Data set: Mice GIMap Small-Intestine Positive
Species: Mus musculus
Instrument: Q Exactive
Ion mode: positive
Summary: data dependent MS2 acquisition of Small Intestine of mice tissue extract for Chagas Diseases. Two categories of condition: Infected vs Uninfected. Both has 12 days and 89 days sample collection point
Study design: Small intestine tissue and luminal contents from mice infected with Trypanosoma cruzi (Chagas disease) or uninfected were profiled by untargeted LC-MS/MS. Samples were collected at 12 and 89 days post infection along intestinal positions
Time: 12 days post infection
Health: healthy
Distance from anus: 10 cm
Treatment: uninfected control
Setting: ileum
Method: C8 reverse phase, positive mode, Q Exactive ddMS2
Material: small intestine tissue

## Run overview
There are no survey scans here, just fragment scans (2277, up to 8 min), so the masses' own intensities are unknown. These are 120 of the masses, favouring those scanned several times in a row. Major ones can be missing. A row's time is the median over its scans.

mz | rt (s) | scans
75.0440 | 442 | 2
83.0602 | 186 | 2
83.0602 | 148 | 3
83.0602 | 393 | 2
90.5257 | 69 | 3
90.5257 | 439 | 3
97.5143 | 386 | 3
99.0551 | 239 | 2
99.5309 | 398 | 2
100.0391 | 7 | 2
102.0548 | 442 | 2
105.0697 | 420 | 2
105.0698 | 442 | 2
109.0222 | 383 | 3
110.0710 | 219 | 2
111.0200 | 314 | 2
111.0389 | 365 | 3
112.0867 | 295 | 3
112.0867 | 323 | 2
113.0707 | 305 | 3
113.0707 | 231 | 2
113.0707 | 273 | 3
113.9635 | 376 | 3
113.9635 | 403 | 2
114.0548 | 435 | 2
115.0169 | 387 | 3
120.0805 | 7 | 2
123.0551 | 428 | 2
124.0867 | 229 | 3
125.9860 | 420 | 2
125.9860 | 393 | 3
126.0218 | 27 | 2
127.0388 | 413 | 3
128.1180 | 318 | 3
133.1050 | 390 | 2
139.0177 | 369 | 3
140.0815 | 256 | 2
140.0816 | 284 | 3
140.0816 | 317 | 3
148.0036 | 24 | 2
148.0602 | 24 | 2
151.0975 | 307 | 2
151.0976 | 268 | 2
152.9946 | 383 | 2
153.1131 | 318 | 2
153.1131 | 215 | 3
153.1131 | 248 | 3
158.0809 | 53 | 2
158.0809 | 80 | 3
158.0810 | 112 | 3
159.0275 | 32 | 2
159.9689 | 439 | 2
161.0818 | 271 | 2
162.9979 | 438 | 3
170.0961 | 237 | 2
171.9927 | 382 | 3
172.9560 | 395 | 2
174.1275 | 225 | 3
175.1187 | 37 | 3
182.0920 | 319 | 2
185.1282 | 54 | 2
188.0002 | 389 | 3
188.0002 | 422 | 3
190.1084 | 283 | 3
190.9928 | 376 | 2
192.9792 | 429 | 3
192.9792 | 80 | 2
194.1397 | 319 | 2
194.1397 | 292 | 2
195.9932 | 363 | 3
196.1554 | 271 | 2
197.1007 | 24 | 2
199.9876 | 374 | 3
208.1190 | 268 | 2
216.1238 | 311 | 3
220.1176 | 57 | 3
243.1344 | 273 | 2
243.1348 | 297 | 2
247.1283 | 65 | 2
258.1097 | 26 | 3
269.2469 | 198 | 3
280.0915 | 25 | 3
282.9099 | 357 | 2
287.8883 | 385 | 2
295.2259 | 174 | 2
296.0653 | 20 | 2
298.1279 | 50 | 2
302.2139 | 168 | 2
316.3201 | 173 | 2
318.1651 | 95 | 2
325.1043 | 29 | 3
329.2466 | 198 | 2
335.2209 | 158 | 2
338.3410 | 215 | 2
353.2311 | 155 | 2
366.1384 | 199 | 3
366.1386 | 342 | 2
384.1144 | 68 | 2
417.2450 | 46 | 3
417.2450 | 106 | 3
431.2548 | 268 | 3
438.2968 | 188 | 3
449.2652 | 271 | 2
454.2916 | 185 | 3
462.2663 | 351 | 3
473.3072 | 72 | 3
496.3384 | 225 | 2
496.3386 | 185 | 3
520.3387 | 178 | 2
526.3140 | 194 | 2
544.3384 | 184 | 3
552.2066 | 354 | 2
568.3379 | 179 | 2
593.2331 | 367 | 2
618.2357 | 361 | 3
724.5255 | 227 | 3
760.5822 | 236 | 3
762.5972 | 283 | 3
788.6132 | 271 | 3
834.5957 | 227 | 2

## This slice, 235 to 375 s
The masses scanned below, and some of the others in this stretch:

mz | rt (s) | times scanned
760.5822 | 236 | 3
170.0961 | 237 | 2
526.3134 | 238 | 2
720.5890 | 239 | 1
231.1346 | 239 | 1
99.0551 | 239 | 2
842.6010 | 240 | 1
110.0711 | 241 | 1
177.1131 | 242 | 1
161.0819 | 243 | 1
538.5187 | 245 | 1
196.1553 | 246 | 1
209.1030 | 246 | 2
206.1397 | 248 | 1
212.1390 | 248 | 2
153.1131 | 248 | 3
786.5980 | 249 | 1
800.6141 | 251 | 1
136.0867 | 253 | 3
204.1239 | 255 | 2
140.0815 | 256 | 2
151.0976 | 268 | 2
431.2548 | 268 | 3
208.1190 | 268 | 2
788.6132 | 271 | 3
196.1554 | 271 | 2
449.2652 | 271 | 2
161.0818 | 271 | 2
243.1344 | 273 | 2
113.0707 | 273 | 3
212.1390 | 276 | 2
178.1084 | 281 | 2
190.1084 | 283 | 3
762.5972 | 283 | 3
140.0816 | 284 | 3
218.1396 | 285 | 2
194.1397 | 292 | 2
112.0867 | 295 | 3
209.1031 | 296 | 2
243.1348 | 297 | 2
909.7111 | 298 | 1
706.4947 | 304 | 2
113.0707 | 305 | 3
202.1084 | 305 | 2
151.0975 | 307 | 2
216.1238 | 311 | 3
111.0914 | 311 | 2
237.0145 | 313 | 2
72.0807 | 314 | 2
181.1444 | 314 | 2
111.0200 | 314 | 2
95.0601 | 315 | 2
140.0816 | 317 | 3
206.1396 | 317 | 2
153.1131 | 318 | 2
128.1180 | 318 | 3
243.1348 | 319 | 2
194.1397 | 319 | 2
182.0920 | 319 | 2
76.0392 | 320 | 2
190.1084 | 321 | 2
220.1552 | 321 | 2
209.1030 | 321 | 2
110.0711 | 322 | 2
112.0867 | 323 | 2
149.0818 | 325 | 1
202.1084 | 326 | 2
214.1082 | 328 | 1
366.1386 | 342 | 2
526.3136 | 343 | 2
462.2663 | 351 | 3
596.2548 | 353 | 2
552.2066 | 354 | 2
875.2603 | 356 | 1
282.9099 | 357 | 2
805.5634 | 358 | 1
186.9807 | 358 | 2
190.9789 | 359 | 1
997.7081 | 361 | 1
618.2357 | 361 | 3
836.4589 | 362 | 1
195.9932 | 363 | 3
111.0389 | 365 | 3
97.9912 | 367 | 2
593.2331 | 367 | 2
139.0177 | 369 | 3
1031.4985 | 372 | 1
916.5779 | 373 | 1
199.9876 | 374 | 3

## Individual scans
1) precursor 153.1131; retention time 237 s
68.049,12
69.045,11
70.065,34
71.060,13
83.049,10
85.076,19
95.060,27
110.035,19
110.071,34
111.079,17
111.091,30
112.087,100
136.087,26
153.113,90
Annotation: Composition C7H13N4+; not identified further.
Peaks: 153.113 C7H13N4+ precursor | 136.087 C7H10N3+ | 112.087 C5H10N3+ | 111.091 C6H11N2+ | 110.071 C5H8N3+ | 95.060 C5H7N2+ | 85.076 C4H9N2+ | 71.060 C3H7N2+ | 70.065 C4H8N+ | 69.045 C3H5N2+ | 68.049 C4H6N+

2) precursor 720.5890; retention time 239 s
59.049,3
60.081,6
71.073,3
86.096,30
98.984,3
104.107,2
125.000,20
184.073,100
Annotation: Lipid: PC O-32:0 (C40H82NO7P, [M+H]+). Only the total of carbons and double bonds is known.
Peaks: 184.073 C5H15NO4P+ | 125.000 C2H6O4P+ | 86.096 C5H12N+ | 60.081 C3H10N+

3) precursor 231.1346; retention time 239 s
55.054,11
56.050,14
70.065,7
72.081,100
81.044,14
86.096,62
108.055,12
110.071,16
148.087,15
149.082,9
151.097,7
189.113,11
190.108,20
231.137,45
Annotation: Composition C11H15N6+; not identified further. Another ion of the same compound would help confirm this.
Peaks: 231.137 C11H15N6+ precursor | 190.108 C9H12N5+ | 189.113 C10H13N4+ | 151.097 C7H11N4+ | 149.082 C7H9N4+ | 148.087 C8H10N3+ | 110.071 C5H8N3+ | 108.055 C5H6N3+ | 86.096 C5H12N+ | 81.044 C4H5N2+ | 72.081 C4H10N+ | 70.065 C4H8N+ | 56.050 C3H6N+ | 55.054 C4H7+

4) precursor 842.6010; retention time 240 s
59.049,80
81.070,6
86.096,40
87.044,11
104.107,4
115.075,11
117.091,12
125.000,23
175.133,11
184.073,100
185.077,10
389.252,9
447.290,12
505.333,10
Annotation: Tentative composition C48H86NNaO7P+. Another ion of the same compound would help confirm this.
Peaks: 505.333 C29H48NO4P+• | 447.290 C30H39O3+ | 175.133 C9H19O3+ | 117.091 C6H13O2+ | 115.075 C6H11O2+ | 104.107 C5H14NO+ | 87.044 C4H7O2+ | 86.096 C5H12N+ | 81.070 C6H9+ | 59.049 C3H7O+

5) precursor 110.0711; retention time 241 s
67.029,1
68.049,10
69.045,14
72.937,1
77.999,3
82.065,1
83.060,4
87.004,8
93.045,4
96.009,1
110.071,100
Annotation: Composition C5H8N3+; not identified further.
Peaks: 110.071 C5H8N3+ precursor | 93.045 C5H5N2+ | 83.060 C4H7N2+ | 69.045 C3H5N2+ | 68.049 C4H6N+ | 67.029 C3H3N2+

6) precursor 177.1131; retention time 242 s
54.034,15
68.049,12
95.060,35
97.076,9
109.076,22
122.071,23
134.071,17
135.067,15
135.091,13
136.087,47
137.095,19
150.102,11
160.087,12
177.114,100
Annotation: Composition C9H13N4+; not identified further.
Peaks: 177.114 C9H13N4+ precursor | 160.087 C9H10N3+ | 150.102 C8H12N3+ | 137.095 C7H11N3+• | 136.087 C7H10N3+ | 135.091 C8H11N2+ | 135.067 C6H7N4+ | 134.071 C7H8N3+ | 122.071 C6H8N3+ | 109.076 C6H9N2+ | 97.076 C5H9N2+ | 95.060 C5H7N2+ | 68.049 C4H6N+ | 54.034 C3H4N+

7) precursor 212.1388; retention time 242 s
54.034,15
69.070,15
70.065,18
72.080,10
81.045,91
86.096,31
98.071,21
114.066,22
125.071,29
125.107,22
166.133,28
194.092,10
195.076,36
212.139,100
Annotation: Likely formula C10H17N3O2 ([M+H]+, ion C10H18N3O2+). Likely class: Carboxylic acids and derivatives.
Peaks: 212.139 C10H18N3O2+ precursor | 166.133 C9H16N3+ | 125.107 C7H13N2+ | 125.071 C6H9N2O+ | 114.066 C4H8N3O+ | 98.071 C4H8N3+ | 86.096 C5H12N+ | 81.045 C4H5N2+ | 72.080 C4H10N+ | 70.065 C4H8N+ | 69.070 C5H9+ | 54.034 C3H4N+

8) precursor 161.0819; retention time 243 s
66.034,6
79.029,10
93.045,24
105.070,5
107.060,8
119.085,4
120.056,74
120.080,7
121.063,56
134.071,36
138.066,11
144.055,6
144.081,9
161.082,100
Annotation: Composition C8H9N4+; not identified further.
Peaks: 161.082 C8H9N4+ precursor | 144.055 C8H6N3+ | 134.071 C7H8N3+ | 121.063 C6H7N3+• | 120.056 C6H6N3+ | 107.060 C6H7N2+ | 93.045 C5H5N2+ | 79.029 C4H3N2+ | 66.034 C4H4N+

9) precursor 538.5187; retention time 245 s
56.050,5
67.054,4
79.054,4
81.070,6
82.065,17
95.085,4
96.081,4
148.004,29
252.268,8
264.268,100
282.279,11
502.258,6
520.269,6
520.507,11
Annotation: Fragments are those of a ceramide. Mass fits Cer 18:1;O2/16:0, C34H67NO3, as [M+H]+.
Peaks: 520.507 C34H66NO2+ | 282.279 C18H36NO+ | 264.268 C18H34N+ | 252.268 C17H34N+ | 96.081 C6H10N+ | 82.065 C5H8N+ | 81.070 C6H9+ | 67.054 C5H7+ | 56.050 C3H6N+

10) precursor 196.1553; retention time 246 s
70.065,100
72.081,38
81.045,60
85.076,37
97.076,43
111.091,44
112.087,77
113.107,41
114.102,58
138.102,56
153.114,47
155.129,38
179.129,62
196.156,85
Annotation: Composition C9H18N5+; not identified further.
Peaks: 196.156 C9H18N5+ precursor | 179.129 C9H15N4+ | 155.129 C7H15N4+ | 153.114 C7H13N4+ | 138.102 C7H12N3+ | 114.102 C5H12N3+ | 113.107 C6H13N2+ | 112.087 C5H10N3+ | 111.091 C6H11N2+ | 97.076 C5H9N2+ | 85.076 C4H9N2+ | 81.045 C4H5N2+ | 72.081 C4H10N+ | 70.065 C4H8N+

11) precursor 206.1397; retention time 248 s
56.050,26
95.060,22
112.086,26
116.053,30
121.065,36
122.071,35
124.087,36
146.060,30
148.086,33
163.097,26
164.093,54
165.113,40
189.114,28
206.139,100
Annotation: Tentative composition C10H16N5+.
Peaks: 206.139 C10H16N5+ precursor | 189.114 C10H13N4+ | 165.113 C8H13N4+ | 164.093 C7H10N5+ | 163.097 C8H11N4+ | 148.086 C8H10N3+ | 124.087 C6H10N3+ | 122.071 C6H8N3+ | 112.086 C5H10N3+ | 95.060 C5H7N2+ | 56.050 C3H6N+

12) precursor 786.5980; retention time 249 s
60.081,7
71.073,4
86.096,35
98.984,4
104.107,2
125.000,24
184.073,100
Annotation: Level 3: PC 36:2 | C44H84NO8P | [M+H]+.
Peaks: 184.073 C5H15NO4P+ | 125.000 C2H6O4P+ | 98.984 H4O4P+ | 86.096 C5H12N+ | 60.081 C3H10N+

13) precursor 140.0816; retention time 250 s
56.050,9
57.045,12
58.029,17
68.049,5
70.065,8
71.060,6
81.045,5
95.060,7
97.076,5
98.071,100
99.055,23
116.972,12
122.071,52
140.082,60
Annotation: Composition C6H10N3O+; not identified further.
Peaks: 140.082 C6H10N3O+ precursor | 122.071 C6H8N3+ | 99.055 C4H7N2O+ | 98.071 C4H8N3+ | 97.076 C5H9N2+ | 95.060 C5H7N2+ | 81.045 C4H5N2+ | 71.060 C3H7N2+ | 70.065 C4H8N+ | 68.049 C4H6N+ | 58.029 C2H4NO+ | 57.045 C2H5N2+ | 56.050 C3H6N+

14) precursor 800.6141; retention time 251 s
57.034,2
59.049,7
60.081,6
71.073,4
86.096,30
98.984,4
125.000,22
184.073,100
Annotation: Composition C45H87NO8P+; not identified further. Likely class: Glycerophospholipids.
Peaks: 184.073 C5H15NO4P+ | 125.000 C2H6O4P+ | 86.096 C5H12N+ | 60.081 C3H10N+ | 59.049 C3H7O+

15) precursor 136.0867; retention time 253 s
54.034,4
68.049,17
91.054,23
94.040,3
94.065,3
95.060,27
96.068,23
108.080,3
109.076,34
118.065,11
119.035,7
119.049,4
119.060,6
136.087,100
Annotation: Composition C7H10N3+; not identified further.
Peaks: 136.087 C7H10N3+ precursor | 119.060 C7H7N2+ | 109.076 C6H9N2+ | 95.060 C5H7N2+ | 94.065 C6H8N+ | 94.040 C4H4N3+ | 68.049 C4H6N+ | 54.034 C3H4N+

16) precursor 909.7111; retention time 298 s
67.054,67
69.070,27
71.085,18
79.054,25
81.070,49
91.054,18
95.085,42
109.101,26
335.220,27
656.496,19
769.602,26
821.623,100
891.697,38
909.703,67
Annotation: Fragments with one fitting formula: 109.101 C8H13+, 95.085 C7H11+, 91.054 C7H7+, 81.070 C6H9+, 79.054 C6H7+, 71.085 C5H11+, 69.070 C5H9+, 67.054 C5H7+. Possible markers: 91.054 (benzyl or tropylium).

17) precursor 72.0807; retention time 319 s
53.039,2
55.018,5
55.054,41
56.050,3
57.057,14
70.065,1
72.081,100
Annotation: Composition C4H10N+; not identified further.
Peaks: 72.081 C4H10N+ precursor | 56.050 C3H6N+ | 55.054 C4H7+

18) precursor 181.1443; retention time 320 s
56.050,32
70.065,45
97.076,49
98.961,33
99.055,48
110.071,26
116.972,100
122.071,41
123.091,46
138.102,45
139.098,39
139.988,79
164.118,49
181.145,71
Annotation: Tentative composition C9H17N4+.
Peaks: 181.145 C9H17N4+ precursor | 164.118 C9H14N3+ | 139.098 C6H11N4+ | 138.102 C7H12N3+ | 123.091 C7H11N2+ | 122.071 C6H8N3+ | 110.071 C5H8N3+ | 97.076 C5H9N2+ | 70.065 C4H8N+ | 56.050 C3H6N+

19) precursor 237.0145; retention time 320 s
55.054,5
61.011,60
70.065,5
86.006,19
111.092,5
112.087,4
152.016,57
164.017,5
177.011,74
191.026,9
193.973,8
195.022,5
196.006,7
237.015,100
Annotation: Tentatively 2-(4,5-dihydro-1,3-thiazol-2-yl)-1,3-benzothiazol-6-ol, Oc1ccc2nc(C3=NCCS3)sc2c1 (C10H8N2OS2, [M+H]+). Likely class: Benzothiazoles.
Ranked candidates for C10H8N2OS2 [M+H]+: 2-(4,5-dihydro-1,3-thiazol-2-yl)-1,3-benzothiazol-6-ol, Oc1ccc2nc(C3=NCCS3)sc2c1: 52% | not listed: 48%
Peaks: 237.015 C10H9N2OS2+ precursor | 191.026 C9H7N2OS+ | 177.011 C8H5N2OS+ | 164.017 C8H6NOS+ | 152.016 C7H6NOS+ | 86.006 C3H4NS+ | 61.011 C2H5S+

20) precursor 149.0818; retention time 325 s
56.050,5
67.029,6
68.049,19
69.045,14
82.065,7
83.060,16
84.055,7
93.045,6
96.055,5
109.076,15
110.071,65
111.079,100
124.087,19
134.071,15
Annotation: Tentative composition C7H9N4+.

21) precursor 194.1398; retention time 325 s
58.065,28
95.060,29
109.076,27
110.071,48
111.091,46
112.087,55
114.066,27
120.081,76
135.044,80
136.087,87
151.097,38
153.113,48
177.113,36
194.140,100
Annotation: Tentative composition C9H16N5+.
Peaks: 194.140 C9H16N5+ precursor | 153.113 C7H13N4+ | 151.097 C7H11N4+ | 136.087 C7H10N3+ | 112.087 C5H10N3+ | 111.091 C6H11N2+ | 110.071 C5H8N3+ | 109.076 C6H9N2+ | 95.060 C5H7N2+ | 58.065 C3H8N+

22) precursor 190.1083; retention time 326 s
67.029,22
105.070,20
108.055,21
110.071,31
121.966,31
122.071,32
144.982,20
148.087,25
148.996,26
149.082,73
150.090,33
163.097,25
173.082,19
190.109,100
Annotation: Composition C9H12N5+; not identified further. This scan alone may not settle the call.
Peaks: 190.109 C9H12N5+ precursor | 173.082 C9H9N4+ | 163.097 C8H11N4+ | 150.090 C7H10N4+• | 149.082 C7H9N4+ | 148.087 C8H10N3+ | 122.071 C6H8N3+ | 110.071 C5H8N3+ | 108.055 C5H6N3+ | 67.029 C3H3N2+

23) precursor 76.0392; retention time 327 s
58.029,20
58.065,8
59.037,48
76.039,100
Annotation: Likely formula C2H5NO2 ([M+H]+, ion C2H6NO2+).
Ranked candidates for C2H5NO2 [M+H]+: aci-nitroethane, CC=[N+]([O-])O: 22% | Acetohydroxamic acid, CC(=O)NO: 11% | N-hydroxy-N-methylformamide, CN(O)C=O: 4% | N-methoxymethanimine oxide, C=[N+]([O-])OC: 3% | not listed: 60%
Peaks: 76.039 C2H6NO2+ precursor | 58.029 C2H4NO+

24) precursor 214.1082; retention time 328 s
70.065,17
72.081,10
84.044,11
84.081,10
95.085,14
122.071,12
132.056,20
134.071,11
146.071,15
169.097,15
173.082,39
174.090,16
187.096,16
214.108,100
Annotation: Tentative composition C11H12N5+.
Peaks: 214.108 C11H12N5+ precursor | 174.090 C9H10N4+• | 173.082 C9H9N4+ | 146.071 C8H8N3+ | 134.071 C7H8N3+ | 132.056 C7H6N3+ | 122.071 C6H8N3+ | 70.065 C4H8N+

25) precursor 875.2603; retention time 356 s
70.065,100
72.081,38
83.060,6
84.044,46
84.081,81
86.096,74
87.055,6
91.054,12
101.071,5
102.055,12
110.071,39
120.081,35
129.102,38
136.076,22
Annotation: Fragments with one fitting formula: 136.076 C8H10NO+, 129.102 C6H13N2O+, 120.081 C8H10N+, 110.071 C5H8N3+, 102.055 C4H8NO2+, 91.054 C7H7+, 87.055 C3H7N2O+, 86.096 C5H12N+, 84.081 C5H10N+, 84.044 C4H6NO+, 83.060 C4H7N2+, 72.081 C4H10N+, 70.065 C4H8N+. Possible markers: 136.076 (tyrosine immonium), 120.081 (phenylalanine immonium), 110.071 (histidine immonium).

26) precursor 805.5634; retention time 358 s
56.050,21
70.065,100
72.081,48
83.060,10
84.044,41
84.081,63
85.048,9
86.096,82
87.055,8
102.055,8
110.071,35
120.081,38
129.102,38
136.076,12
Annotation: Fragments with one fitting formula: 136.076 C8H10NO+, 129.102 C6H13N2O+, 120.081 C8H10N+, 110.071 C5H8N3+, 102.055 C4H8NO2+, 87.055 C3H7N2O+, 86.096 C5H12N+, 84.081 C5H10N+, 84.044 C4H6NO+, 83.060 C4H7N2+, 72.081 C4H10N+, 70.065 C4H8N+, 56.050 C3H6N+. Possible markers: 120.081 (phenylalanine immonium), 110.071 (histidine immonium), 84.081 (lysine or pipecolate immonium).

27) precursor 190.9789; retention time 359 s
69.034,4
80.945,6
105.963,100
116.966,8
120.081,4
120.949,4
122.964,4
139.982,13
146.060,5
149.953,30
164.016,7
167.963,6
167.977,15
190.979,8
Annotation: Likely inorganic or metal-containing ion.

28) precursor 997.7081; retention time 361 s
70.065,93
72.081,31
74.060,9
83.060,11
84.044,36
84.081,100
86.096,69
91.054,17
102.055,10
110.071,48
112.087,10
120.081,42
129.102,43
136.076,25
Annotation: Fragments with one fitting formula: 136.076 C8H10NO+, 129.102 C6H13N2O+, 120.081 C8H10N+, 112.087 C5H10N3+, 110.071 C5H8N3+, 102.055 C4H8NO2+, 91.054 C7H7+, 86.096 C5H12N+, 84.081 C5H10N+, 84.044 C4H6NO+, 83.060 C4H7N2+, 74.060 C3H8NO+, 72.081 C4H10N+, 70.065 C4H8N+. Possible markers: 136.076 (tyrosine immonium), 120.081 (phenylalanine immonium), 110.071 (histidine immonium).

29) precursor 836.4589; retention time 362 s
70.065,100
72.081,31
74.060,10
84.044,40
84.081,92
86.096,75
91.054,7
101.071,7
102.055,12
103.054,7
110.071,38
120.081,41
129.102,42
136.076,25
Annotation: Fragments with one fitting formula: 136.076 C8H10NO+, 129.102 C6H13N2O+, 120.081 C8H10N+, 110.071 C5H8N3+, 103.054 C8H7+, 102.055 C4H8NO2+, 101.071 C4H9N2O+, 91.054 C7H7+, 86.096 C5H12N+, 84.081 C5H10N+, 84.044 C4H6NO+, 74.060 C3H8NO+, 72.081 C4H10N+, 70.065 C4H8N+. Possible markers: 136.076 (tyrosine immonium), 120.081 (phenylalanine immonium), 110.071 (histidine immonium).

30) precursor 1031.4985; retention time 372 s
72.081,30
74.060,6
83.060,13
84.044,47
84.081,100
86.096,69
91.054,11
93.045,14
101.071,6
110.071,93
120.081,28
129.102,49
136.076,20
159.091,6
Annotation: Fragments with one fitting formula: 159.091 C10H11N2+, 136.076 C8H10NO+, 129.102 C6H13N2O+, 120.081 C8H10N+, 110.071 C5H8N3+, 101.071 C4H9N2O+, 93.045 C5H5N2+, 91.054 C7H7+, 86.096 C5H12N+, 84.081 C5H10N+, 84.044 C4H6NO+, 83.060 C4H7N2+, 74.060 C3H8NO+, 72.081 C4H10N+. Possible markers: 136.076 (tyrosine immonium), 120.081 (phenylalanine immonium), 110.071 (histidine immonium).

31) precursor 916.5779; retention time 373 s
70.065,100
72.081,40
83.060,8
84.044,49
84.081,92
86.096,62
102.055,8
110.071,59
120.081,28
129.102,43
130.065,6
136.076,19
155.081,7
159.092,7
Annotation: Fragments with one fitting formula: 159.092 C10H11N2+, 155.081 C7H11N2O2+, 136.076 C8H10NO+, 130.065 C9H8N+, 129.102 C6H13N2O+, 120.081 C8H10N+, 110.071 C5H8N3+, 102.055 C4H8NO2+, 86.096 C5H12N+, 84.081 C5H10N+, 84.044 C4H6NO+, 83.060 C4H7N2+, 72.081 C4H10N+, 70.065 C4H8N+. Possible markers: 136.076 (tyrosine immonium), 120.081 (phenylalanine immonium), 110.071 (histidine immonium).

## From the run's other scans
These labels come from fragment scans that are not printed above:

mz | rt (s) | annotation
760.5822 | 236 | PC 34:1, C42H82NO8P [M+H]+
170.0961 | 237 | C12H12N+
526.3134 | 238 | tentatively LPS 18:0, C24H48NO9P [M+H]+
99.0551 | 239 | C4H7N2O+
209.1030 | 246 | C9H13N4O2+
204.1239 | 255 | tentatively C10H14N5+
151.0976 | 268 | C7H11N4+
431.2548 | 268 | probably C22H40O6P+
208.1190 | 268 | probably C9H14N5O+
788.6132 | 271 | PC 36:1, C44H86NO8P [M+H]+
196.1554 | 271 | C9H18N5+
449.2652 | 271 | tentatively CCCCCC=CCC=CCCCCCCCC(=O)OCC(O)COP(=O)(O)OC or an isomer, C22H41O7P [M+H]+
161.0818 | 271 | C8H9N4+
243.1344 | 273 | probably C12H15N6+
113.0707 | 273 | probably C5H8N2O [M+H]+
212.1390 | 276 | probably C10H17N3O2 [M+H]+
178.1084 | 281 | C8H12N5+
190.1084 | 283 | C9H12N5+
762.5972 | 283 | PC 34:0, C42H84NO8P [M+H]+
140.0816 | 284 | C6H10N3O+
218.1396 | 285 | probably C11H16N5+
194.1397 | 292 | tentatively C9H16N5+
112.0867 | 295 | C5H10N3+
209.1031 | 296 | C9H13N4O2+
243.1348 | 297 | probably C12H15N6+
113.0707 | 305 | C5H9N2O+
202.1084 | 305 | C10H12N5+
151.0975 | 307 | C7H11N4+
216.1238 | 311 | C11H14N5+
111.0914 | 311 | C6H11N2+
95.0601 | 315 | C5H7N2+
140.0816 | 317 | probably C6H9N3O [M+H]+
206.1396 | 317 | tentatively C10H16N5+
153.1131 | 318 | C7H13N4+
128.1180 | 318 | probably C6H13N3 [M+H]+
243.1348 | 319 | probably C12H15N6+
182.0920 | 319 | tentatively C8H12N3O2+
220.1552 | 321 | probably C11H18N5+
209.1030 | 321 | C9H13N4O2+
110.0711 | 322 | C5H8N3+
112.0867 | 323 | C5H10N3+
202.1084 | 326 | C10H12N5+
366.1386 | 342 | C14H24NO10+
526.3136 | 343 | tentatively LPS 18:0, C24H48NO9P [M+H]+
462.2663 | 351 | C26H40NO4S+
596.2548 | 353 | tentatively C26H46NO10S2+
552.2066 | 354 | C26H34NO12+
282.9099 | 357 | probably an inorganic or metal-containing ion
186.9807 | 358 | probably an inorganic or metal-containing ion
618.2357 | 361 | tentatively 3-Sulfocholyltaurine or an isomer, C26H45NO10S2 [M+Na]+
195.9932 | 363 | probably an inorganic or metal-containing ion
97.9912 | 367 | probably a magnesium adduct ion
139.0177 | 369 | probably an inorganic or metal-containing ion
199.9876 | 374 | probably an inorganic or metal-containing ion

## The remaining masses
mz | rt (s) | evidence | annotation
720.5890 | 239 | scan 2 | PC O-32:0, C40H82NO7P [M+H]+
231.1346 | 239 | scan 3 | probably C11H15N6+
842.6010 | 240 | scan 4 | tentatively C48H86NNaO7P+
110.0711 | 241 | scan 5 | C5H8N3+
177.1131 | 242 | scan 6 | C9H13N4+
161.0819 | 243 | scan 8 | C8H9N4+
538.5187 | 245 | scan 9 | Cer 18:1;O2/16:0, C34H67NO3 [M+H]+
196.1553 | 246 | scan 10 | C9H18N5+
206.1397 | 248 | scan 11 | tentatively C10H16N5+
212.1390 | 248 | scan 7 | probably C10H17N3O2 [M+H]+
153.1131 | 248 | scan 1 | C7H13N4+
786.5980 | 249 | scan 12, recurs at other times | PC 36:2, C44H84NO8P [M+H]+ (perhaps background, or a peak's tail)
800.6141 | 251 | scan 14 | C45H87NO8P+
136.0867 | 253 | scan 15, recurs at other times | C7H10N3+ (perhaps background, or a peak's tail)
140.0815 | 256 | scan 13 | C6H10N3O+
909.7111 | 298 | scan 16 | unknown
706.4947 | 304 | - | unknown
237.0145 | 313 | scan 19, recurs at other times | tentatively 2-(4,5-dihydro-1,3-thiazol-2-yl)-1,3-benzothiazol-6-ol, C10H8N2OS2 [M+H]+ (perhaps background, or a peak's tail)
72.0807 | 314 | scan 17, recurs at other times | C4H10N+ (perhaps background, or a peak's tail)
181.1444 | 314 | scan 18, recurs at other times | tentatively C9H17N4+ (perhaps background, or a peak's tail)
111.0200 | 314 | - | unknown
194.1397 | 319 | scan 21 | tentatively C9H16N5+
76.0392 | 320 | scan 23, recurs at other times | probably C2H5NO2 [M+H]+ (perhaps background, or a peak's tail)
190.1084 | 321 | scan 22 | probably C9H12N5+
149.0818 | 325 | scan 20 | tentatively C7H9N4+
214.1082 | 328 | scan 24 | tentatively C11H12N5+
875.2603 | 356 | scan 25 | unknown
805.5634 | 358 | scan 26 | unknown
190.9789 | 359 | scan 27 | probably an inorganic or metal-containing ion
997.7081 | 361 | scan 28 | unknown
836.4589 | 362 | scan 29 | unknown
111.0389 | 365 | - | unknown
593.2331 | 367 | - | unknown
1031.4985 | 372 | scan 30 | unknown
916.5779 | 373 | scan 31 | unknown